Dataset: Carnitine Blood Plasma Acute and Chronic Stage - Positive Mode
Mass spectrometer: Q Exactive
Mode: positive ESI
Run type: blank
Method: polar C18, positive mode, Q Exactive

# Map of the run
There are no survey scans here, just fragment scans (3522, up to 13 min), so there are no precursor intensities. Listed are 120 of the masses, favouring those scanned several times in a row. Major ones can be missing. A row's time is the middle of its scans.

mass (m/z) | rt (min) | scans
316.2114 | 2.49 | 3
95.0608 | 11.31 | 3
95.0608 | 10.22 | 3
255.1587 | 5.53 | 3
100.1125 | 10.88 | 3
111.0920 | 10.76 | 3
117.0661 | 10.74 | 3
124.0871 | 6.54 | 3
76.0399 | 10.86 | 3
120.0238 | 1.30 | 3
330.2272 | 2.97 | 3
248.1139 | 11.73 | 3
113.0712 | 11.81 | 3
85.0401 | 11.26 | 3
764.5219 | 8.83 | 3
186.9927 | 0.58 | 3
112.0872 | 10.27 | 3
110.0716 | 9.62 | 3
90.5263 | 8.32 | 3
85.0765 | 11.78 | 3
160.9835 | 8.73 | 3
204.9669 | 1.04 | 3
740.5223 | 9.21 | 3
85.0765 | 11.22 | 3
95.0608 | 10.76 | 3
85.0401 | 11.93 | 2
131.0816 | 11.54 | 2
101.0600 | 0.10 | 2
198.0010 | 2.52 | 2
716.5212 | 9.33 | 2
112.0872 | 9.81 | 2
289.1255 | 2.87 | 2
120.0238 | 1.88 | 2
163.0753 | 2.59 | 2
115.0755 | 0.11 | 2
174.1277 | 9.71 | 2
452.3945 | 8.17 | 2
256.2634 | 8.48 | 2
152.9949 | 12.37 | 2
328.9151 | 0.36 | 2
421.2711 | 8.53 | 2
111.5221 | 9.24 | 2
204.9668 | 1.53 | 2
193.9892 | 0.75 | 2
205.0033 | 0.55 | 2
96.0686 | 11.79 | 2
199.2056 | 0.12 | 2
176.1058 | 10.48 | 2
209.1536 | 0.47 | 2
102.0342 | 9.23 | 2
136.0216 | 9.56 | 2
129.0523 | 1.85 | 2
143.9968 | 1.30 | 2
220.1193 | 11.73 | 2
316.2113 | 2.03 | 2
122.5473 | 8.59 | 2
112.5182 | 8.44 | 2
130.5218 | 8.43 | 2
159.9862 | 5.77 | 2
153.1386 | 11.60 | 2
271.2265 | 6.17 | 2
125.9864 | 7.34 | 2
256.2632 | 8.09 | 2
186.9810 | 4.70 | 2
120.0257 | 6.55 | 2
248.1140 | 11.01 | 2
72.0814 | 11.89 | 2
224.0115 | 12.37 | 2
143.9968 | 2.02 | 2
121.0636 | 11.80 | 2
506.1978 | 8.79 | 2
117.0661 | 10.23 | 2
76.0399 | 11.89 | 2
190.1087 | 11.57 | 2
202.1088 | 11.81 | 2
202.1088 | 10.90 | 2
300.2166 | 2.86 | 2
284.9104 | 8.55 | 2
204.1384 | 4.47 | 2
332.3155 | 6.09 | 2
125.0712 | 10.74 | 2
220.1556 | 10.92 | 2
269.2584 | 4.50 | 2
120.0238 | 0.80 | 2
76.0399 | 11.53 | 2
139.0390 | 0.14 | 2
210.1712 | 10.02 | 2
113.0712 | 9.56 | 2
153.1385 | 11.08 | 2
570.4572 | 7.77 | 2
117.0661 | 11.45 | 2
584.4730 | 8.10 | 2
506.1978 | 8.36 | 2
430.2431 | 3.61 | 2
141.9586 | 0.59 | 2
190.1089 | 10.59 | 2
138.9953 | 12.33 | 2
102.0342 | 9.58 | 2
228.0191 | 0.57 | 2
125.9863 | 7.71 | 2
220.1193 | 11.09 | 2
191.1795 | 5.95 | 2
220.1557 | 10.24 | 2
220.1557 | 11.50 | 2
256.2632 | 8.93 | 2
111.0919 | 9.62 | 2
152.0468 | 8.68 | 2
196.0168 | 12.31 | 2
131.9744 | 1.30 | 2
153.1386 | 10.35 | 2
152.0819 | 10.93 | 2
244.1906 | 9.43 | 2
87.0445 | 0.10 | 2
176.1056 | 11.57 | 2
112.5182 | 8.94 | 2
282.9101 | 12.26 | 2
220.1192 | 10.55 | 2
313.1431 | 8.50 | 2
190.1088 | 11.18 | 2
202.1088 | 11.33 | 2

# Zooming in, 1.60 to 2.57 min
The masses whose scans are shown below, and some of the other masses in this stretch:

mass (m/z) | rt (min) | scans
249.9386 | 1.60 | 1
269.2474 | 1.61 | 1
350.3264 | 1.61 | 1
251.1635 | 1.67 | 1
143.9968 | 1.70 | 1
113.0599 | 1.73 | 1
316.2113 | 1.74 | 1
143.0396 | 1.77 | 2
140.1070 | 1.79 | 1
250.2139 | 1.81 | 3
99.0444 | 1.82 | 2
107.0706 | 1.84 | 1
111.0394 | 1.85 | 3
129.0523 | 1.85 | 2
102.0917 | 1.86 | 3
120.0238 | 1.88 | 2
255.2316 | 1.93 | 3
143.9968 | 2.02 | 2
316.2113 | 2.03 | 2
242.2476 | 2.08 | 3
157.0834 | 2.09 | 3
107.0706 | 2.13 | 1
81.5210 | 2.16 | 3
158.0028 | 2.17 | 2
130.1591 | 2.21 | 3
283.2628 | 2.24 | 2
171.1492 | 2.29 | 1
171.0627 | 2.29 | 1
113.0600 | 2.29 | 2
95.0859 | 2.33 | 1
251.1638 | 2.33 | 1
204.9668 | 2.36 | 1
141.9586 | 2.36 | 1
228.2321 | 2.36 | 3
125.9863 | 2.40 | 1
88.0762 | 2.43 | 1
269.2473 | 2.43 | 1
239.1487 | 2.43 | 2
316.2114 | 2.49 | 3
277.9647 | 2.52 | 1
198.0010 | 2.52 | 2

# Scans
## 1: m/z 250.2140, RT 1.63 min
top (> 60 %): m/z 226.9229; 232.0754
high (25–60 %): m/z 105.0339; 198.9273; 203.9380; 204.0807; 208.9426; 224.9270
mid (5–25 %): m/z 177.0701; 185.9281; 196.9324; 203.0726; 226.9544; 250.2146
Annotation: The ion is C14H29NNaO+. This ion alone may not settle the call. Some main peaks are unassigned, so the spectrum may be mixed.

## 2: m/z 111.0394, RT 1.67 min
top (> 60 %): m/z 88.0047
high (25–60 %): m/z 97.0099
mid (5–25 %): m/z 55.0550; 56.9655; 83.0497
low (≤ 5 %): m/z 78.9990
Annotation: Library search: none. No formula scored well.

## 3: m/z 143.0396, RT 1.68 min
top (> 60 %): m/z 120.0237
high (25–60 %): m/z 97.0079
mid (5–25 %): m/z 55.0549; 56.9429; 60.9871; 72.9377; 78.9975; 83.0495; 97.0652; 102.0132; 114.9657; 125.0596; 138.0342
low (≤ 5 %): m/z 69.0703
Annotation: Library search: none. No formula scored well. Small ions: 97.0652 C6H9O+, 83.0495 C5H7O+, 55.0549 C4H7+.

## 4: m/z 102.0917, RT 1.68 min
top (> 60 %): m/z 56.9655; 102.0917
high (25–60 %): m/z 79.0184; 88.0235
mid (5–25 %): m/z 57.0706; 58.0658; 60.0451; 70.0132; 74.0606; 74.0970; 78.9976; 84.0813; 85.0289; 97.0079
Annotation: Ion formula probably C5H12NO+. This scan alone may not settle the call. Some main peaks are unassigned, so the spectrum may be mixed.

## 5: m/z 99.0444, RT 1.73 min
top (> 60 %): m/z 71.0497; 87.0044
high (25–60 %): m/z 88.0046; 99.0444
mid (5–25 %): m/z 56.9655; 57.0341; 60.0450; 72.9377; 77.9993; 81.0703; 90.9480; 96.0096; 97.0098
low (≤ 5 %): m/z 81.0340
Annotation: Ion formula probably C5H7O2+.

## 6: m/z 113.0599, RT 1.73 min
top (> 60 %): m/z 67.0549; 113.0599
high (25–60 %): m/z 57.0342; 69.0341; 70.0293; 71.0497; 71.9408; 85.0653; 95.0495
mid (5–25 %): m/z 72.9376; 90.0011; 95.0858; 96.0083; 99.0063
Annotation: The ion is C6H9O2+.
Peaks:
  113.0599 C6H9O2+ precursor
  95.0495 C6H7O+
  85.0653 C5H9O+
  71.0497 C4H7O+
  69.0341 C4H5O+
  67.0549 C5H7+
  57.0342 C3H5O+

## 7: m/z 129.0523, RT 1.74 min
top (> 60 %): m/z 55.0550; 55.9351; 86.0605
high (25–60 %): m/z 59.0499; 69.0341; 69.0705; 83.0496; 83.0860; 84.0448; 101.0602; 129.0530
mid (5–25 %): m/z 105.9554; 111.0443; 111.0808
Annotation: Ion formula probably C4H10NaO3+. The call may need more than this one scan.

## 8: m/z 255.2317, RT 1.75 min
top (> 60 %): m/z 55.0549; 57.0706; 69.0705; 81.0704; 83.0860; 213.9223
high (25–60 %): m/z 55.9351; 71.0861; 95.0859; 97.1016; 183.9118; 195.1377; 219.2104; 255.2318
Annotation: The ion is C16H31O2+.
Peaks:
  255.2318 C16H31O2+ precursor
  219.2104 C16H27+
  97.1016 C7H13+
  95.0859 C7H11+
  83.0860 C6H11+
  81.0704 C6H9+
  71.0861 C5H11+
  69.0705 C5H9+
  57.0706 C4H9+
  55.0549 C4H7+

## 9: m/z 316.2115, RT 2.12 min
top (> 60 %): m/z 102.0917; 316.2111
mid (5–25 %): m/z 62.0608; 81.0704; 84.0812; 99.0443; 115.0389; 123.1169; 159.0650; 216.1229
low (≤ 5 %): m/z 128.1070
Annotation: Ion C16H30NO5+, likely [M+H]+ of C16H29NO5; structure open.
Ranked candidates for C16H29NO5 [M+H]+:
  COC(=O)CCC(=O)OCCN1C(C)(C)CC(O)CC1(C)C (11%)
  CC1(C)CC(OC(=O)CCCC(=O)O)CC(C)(C)N1CCO (in silico) (3%)
  COC(=O)CCC(=O)OC1CC(C)(C)N(CCO)C(C)(C)C1 (in silico) (3%)
  not listed (83%)
Peaks:
  316.2111 C16H30NO5+ precursor
  216.1229 C10H18NO4+
  159.0650 C7H11O4+
  128.1070 C7H14NO+
  123.1169 C9H15+
  115.0389 C5H7O3+
  102.0917 C5H12NO+
  99.0443 C5H7O2+
  84.0812 C5H10N+
  81.0704 C6H9+
  62.0608 C2H8NO+

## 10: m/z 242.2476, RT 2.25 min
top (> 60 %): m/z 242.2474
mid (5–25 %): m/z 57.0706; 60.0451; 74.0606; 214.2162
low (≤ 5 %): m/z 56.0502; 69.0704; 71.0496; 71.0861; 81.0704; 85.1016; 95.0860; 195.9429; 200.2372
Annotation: Ion C15H32NO+, likely [M+H]+ of C15H31NO; structure open.
Peaks:
  242.2474 C15H32NO+ precursor
  214.2162 C13H28NO+
  200.2372 C13H30N+
  95.0860 C7H11+
  85.1016 C6H13+
  81.0704 C6H9+
  74.0606 C3H8NO+
  71.0861 C5H11+
  71.0496 C4H7O+
  69.0704 C5H9+
  60.0451 C2H6NO+
  57.0706 C4H9+
  56.0502 C3H6N+

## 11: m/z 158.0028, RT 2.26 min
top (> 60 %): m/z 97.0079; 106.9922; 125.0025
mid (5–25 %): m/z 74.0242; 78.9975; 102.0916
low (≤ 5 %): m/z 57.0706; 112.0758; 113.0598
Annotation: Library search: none. No formula scored well.

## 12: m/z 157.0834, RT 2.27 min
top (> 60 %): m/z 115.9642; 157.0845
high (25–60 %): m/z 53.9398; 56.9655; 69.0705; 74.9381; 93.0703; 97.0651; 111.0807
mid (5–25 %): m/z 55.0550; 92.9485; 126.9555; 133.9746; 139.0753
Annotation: The ion is C6H14NaO3+. This ion alone may not settle the call. Some main peaks are unassigned, so the spectrum may be mixed.

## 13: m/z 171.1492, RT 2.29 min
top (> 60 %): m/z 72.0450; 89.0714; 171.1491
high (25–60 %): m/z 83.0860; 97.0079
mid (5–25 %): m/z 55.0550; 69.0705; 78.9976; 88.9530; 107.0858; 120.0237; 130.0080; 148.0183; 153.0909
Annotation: Ion C9H19N2O+, likely [M+H]+ of C9H18N2O; structure open.
Ranked candidates for C9H18N2O [M+H]+:
  3-Cyclohexyl-1,1-dimethylurea, CN(C)C(=O)NC1CCCCC1 (24%)
  not listed (76%)
Peaks:
  171.1491 C9H19N2O+ precursor
  107.0858 C8H11+
  89.0714 C3H9N2O+
  83.0860 C6H11+
  72.0450 C3H6NO+
  69.0705 C5H9+
  55.0550 C4H7+

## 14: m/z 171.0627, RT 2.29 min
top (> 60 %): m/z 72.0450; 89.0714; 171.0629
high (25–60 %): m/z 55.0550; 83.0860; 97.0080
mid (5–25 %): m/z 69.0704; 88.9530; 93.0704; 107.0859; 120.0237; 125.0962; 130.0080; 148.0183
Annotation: Ion formula probably C6H12NaO4+. The call may need more than this one scan. Some main peaks are unassigned, so the spectrum may be mixed.

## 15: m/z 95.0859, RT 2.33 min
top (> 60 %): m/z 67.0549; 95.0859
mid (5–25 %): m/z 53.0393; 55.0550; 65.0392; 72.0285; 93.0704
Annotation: The ion is C7H11+.
Peaks:
  95.0859 C7H11+ precursor
  67.0549 C5H7+
  65.0392 C5H5+
  55.0550 C4H7+
  53.0393 C4H5+

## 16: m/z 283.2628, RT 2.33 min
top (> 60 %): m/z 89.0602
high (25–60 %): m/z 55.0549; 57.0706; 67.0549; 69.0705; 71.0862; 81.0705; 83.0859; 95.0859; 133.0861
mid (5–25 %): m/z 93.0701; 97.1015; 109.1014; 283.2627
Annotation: Tentatively the lipid FA 18:1 (C18H34O2, [M+H]+).
Peaks:
  283.2627 C18H35O2+ precursor
  109.1014 C8H13+
  97.1015 C7H13+
  95.0859 C7H11+
  93.0701 C7H9+
  83.0859 C6H11+
  81.0705 C6H9+
  71.0862 C5H11+
  69.0705 C5H9+
  67.0549 C5H7+
  57.0706 C4H9+
  55.0549 C4H7+

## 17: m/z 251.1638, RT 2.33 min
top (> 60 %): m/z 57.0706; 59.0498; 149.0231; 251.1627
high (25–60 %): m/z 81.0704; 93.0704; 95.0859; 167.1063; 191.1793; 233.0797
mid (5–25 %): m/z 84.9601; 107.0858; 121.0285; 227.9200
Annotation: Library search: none. No formula scored well. Small ions: 107.0858 C8H11+, 95.0859 C7H11+, 93.0704 C7H9+, 81.0704 C6H9+, 59.0498 C3H7O+, 57.0706 C4H9+.

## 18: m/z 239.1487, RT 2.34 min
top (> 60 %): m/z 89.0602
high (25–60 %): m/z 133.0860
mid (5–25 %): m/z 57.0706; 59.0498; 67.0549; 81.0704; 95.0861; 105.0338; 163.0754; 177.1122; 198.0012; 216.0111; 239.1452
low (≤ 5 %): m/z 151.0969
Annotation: Ion C10H23O6+, likely [M+H]+ of C10H22O6; structure open.
Peaks:
  177.1122 C8H17O4+
  151.0969 C6H15O4+
  133.0860 C6H13O3+
  105.0338 C7H5O+
  95.0861 C7H11+
  89.0602 C4H9O2+
  81.0704 C6H9+
  67.0549 C5H7+
  59.0498 C3H7O+
  57.0706 C4H9+

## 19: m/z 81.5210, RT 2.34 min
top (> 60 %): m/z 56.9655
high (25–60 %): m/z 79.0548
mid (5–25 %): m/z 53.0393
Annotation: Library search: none. No formula scored well.

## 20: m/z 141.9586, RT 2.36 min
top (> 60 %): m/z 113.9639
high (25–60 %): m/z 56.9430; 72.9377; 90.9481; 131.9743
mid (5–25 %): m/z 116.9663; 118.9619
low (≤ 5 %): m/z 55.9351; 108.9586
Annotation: Reads as inorganic or metal-containing ion.

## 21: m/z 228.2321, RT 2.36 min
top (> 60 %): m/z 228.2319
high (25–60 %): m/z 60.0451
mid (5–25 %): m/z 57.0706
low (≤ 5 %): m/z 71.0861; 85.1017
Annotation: Ion C14H30NO+, likely [M+H]+ of C14H29NO; structure open.
Ranked candidates for C14H29NO [M+H]+:
  N-dodecylacetamide, CCCCCCCCCCCCNC(C)=O (48%)
  not listed (52%)
Peaks:
  228.2319 C14H30NO+ precursor
  85.1017 C6H13+
  71.0861 C5H11+
  60.0451 C2H6NO+
  57.0706 C4H9+

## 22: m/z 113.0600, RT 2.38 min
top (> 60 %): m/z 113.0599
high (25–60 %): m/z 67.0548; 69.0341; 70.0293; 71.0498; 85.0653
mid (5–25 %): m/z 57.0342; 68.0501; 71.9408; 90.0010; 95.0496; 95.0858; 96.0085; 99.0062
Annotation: The ion is C6H9O2+.
Ranked candidates for C6H10O3 [M+H-H2O]+:
  (Hydroxyethyl)methacrylate, C=C(C)C(=O)OCCO (14%)
  not listed (86%)
Peaks:
  113.0599 C6H9O2+ precursor
  95.0496 C6H7O+
  85.0653 C5H9O+
  71.0498 C4H7O+
  69.0341 C4H5O+
  67.0548 C5H7+
  57.0342 C3H5O+

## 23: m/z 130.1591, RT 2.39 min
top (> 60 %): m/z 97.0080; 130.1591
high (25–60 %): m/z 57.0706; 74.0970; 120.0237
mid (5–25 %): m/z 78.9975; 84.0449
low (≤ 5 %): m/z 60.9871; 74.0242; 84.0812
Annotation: Ion formula probably C8H20N+.

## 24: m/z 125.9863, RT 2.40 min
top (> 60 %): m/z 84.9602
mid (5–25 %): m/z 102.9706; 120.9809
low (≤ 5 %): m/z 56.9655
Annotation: Likely calcium adduct ion: CaC3H4NO2+.

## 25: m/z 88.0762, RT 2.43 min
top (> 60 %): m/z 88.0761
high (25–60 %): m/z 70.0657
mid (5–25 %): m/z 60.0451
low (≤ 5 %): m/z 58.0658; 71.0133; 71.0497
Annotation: Ion C4H10NO+, likely [M+H]+ of C4H9NO; structure open.
Ranked candidates for C4H9NO [M+H]+:
  2-methylazetidin-2-ol, CC1(O)CCN1 (7%)
  3-aminobut-3-en-2-ol, C=C(N)C(C)O (5%)
  1-imino-2-methylpropan-2-ol, CC(C)(O)C=N (3%)
  not listed (85%)
Peaks:
  88.0761 C4H10NO+ precursor
  71.0497 C4H7O+
  70.0657 C4H8N+
  60.0451 C2H6NO+
  58.0658 C3H8N+

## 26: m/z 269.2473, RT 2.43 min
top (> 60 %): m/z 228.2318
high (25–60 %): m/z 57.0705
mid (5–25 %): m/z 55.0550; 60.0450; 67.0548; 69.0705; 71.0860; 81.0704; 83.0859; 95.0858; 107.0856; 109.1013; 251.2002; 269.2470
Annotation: The ion is C17H33O2+.
Peaks:
  269.2470 C17H33O2+ precursor
  109.1013 C8H13+
  107.0856 C8H11+
  95.0858 C7H11+
  83.0859 C6H11+
  81.0704 C6H9+
  71.0860 C5H11+
  69.0705 C5H9+
  67.0548 C5H7+
  57.0705 C4H9+
  55.0550 C4H7+

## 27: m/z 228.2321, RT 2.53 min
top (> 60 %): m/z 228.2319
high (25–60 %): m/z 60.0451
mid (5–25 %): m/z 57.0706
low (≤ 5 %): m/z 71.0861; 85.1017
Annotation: Ion C14H30NO+, likely [M+H]+ of C14H29NO; structure open.
Ranked candidates for C14H29NO [M+H]+:
  N-dodecylacetamide, CCCCCCCCCCCCNC(C)=O (48%)
  not listed (52%)
Peaks:
  228.2319 C14H30NO+ precursor
  85.1017 C6H13+
  71.0861 C5H11+
  60.0451 C2H6NO+
  57.0706 C4H9+

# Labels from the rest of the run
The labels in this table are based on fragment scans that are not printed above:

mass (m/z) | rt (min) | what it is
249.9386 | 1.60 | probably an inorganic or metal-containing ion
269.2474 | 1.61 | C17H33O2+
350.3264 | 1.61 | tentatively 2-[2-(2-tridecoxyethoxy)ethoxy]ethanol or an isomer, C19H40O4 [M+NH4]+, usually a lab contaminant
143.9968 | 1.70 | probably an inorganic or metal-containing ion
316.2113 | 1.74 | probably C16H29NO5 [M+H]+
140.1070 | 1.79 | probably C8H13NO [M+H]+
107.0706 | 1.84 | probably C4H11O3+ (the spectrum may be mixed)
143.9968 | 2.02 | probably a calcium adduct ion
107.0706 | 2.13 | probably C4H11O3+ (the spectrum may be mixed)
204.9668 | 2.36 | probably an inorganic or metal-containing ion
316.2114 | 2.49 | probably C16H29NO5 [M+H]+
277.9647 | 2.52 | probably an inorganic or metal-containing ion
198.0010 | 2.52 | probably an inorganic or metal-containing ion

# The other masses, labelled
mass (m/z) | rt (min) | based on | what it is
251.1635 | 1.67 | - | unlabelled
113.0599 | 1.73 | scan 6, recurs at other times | C6H9O2+ (perhaps background, or a peak's tail)
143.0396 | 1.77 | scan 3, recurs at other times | unlabelled (perhaps background, or a peak's tail)
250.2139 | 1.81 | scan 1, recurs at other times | probably C14H29NNaO+ (the spectrum may be mixed) (perhaps background, or a peak's tail)
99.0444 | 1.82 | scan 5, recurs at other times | tentatively C5H7O2+ (perhaps background, or a peak's tail)
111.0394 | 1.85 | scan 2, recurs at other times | unlabelled (perhaps background, or a peak's tail)
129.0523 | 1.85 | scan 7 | tentatively C4H10NaO3+
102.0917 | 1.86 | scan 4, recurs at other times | tentatively C5H12NO+ (the spectrum may be mixed) (perhaps background, or a peak's tail)
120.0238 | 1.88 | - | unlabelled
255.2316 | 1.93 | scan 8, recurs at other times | C16H31O2+ (perhaps background, or a peak's tail)
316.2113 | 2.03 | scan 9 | probably C16H29NO5 [M+H]+
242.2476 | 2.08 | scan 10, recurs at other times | probably C15H31NO [M+H]+ (perhaps background, or a peak's tail)
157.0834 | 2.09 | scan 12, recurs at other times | probably C6H14NaO3+ (the spectrum may be mixed) (perhaps background, or a peak's tail)
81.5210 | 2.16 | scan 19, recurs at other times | unlabelled (perhaps background, or a peak's tail)
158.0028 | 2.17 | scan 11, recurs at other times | unlabelled (perhaps background, or a peak's tail)
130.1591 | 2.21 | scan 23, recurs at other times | tentatively C8H20N+ (perhaps background, or a peak's tail)
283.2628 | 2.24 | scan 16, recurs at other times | tentatively FA 18:1, C18H34O2 [M+H]+ (perhaps background, or a peak's tail)
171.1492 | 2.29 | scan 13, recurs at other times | probably C9H18N2O [M+H]+ (perhaps background, or a peak's tail)
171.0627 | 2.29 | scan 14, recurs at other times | tentatively C6H12NaO4+ (the spectrum may be mixed) (perhaps background, or a peak's tail)
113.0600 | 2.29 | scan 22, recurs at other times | C6H9O2+ (perhaps background, or a peak's tail)
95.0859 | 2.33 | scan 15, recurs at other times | C7H11+ (perhaps background, or a peak's tail)
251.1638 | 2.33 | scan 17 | unlabelled
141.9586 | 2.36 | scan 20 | probably an inorganic or metal-containing ion
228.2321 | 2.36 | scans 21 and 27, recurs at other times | probably C14H29NO [M+H]+ (perhaps background, or a peak's tail)
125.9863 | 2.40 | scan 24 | probably a calcium adduct ion
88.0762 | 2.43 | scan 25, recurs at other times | probably C4H9NO [M+H]+ (perhaps background, or a peak's tail)
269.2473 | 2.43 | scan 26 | C17H33O2+
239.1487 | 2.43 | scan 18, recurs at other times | probably C10H22O6 [M+H]+ (perhaps background, or a peak's tail)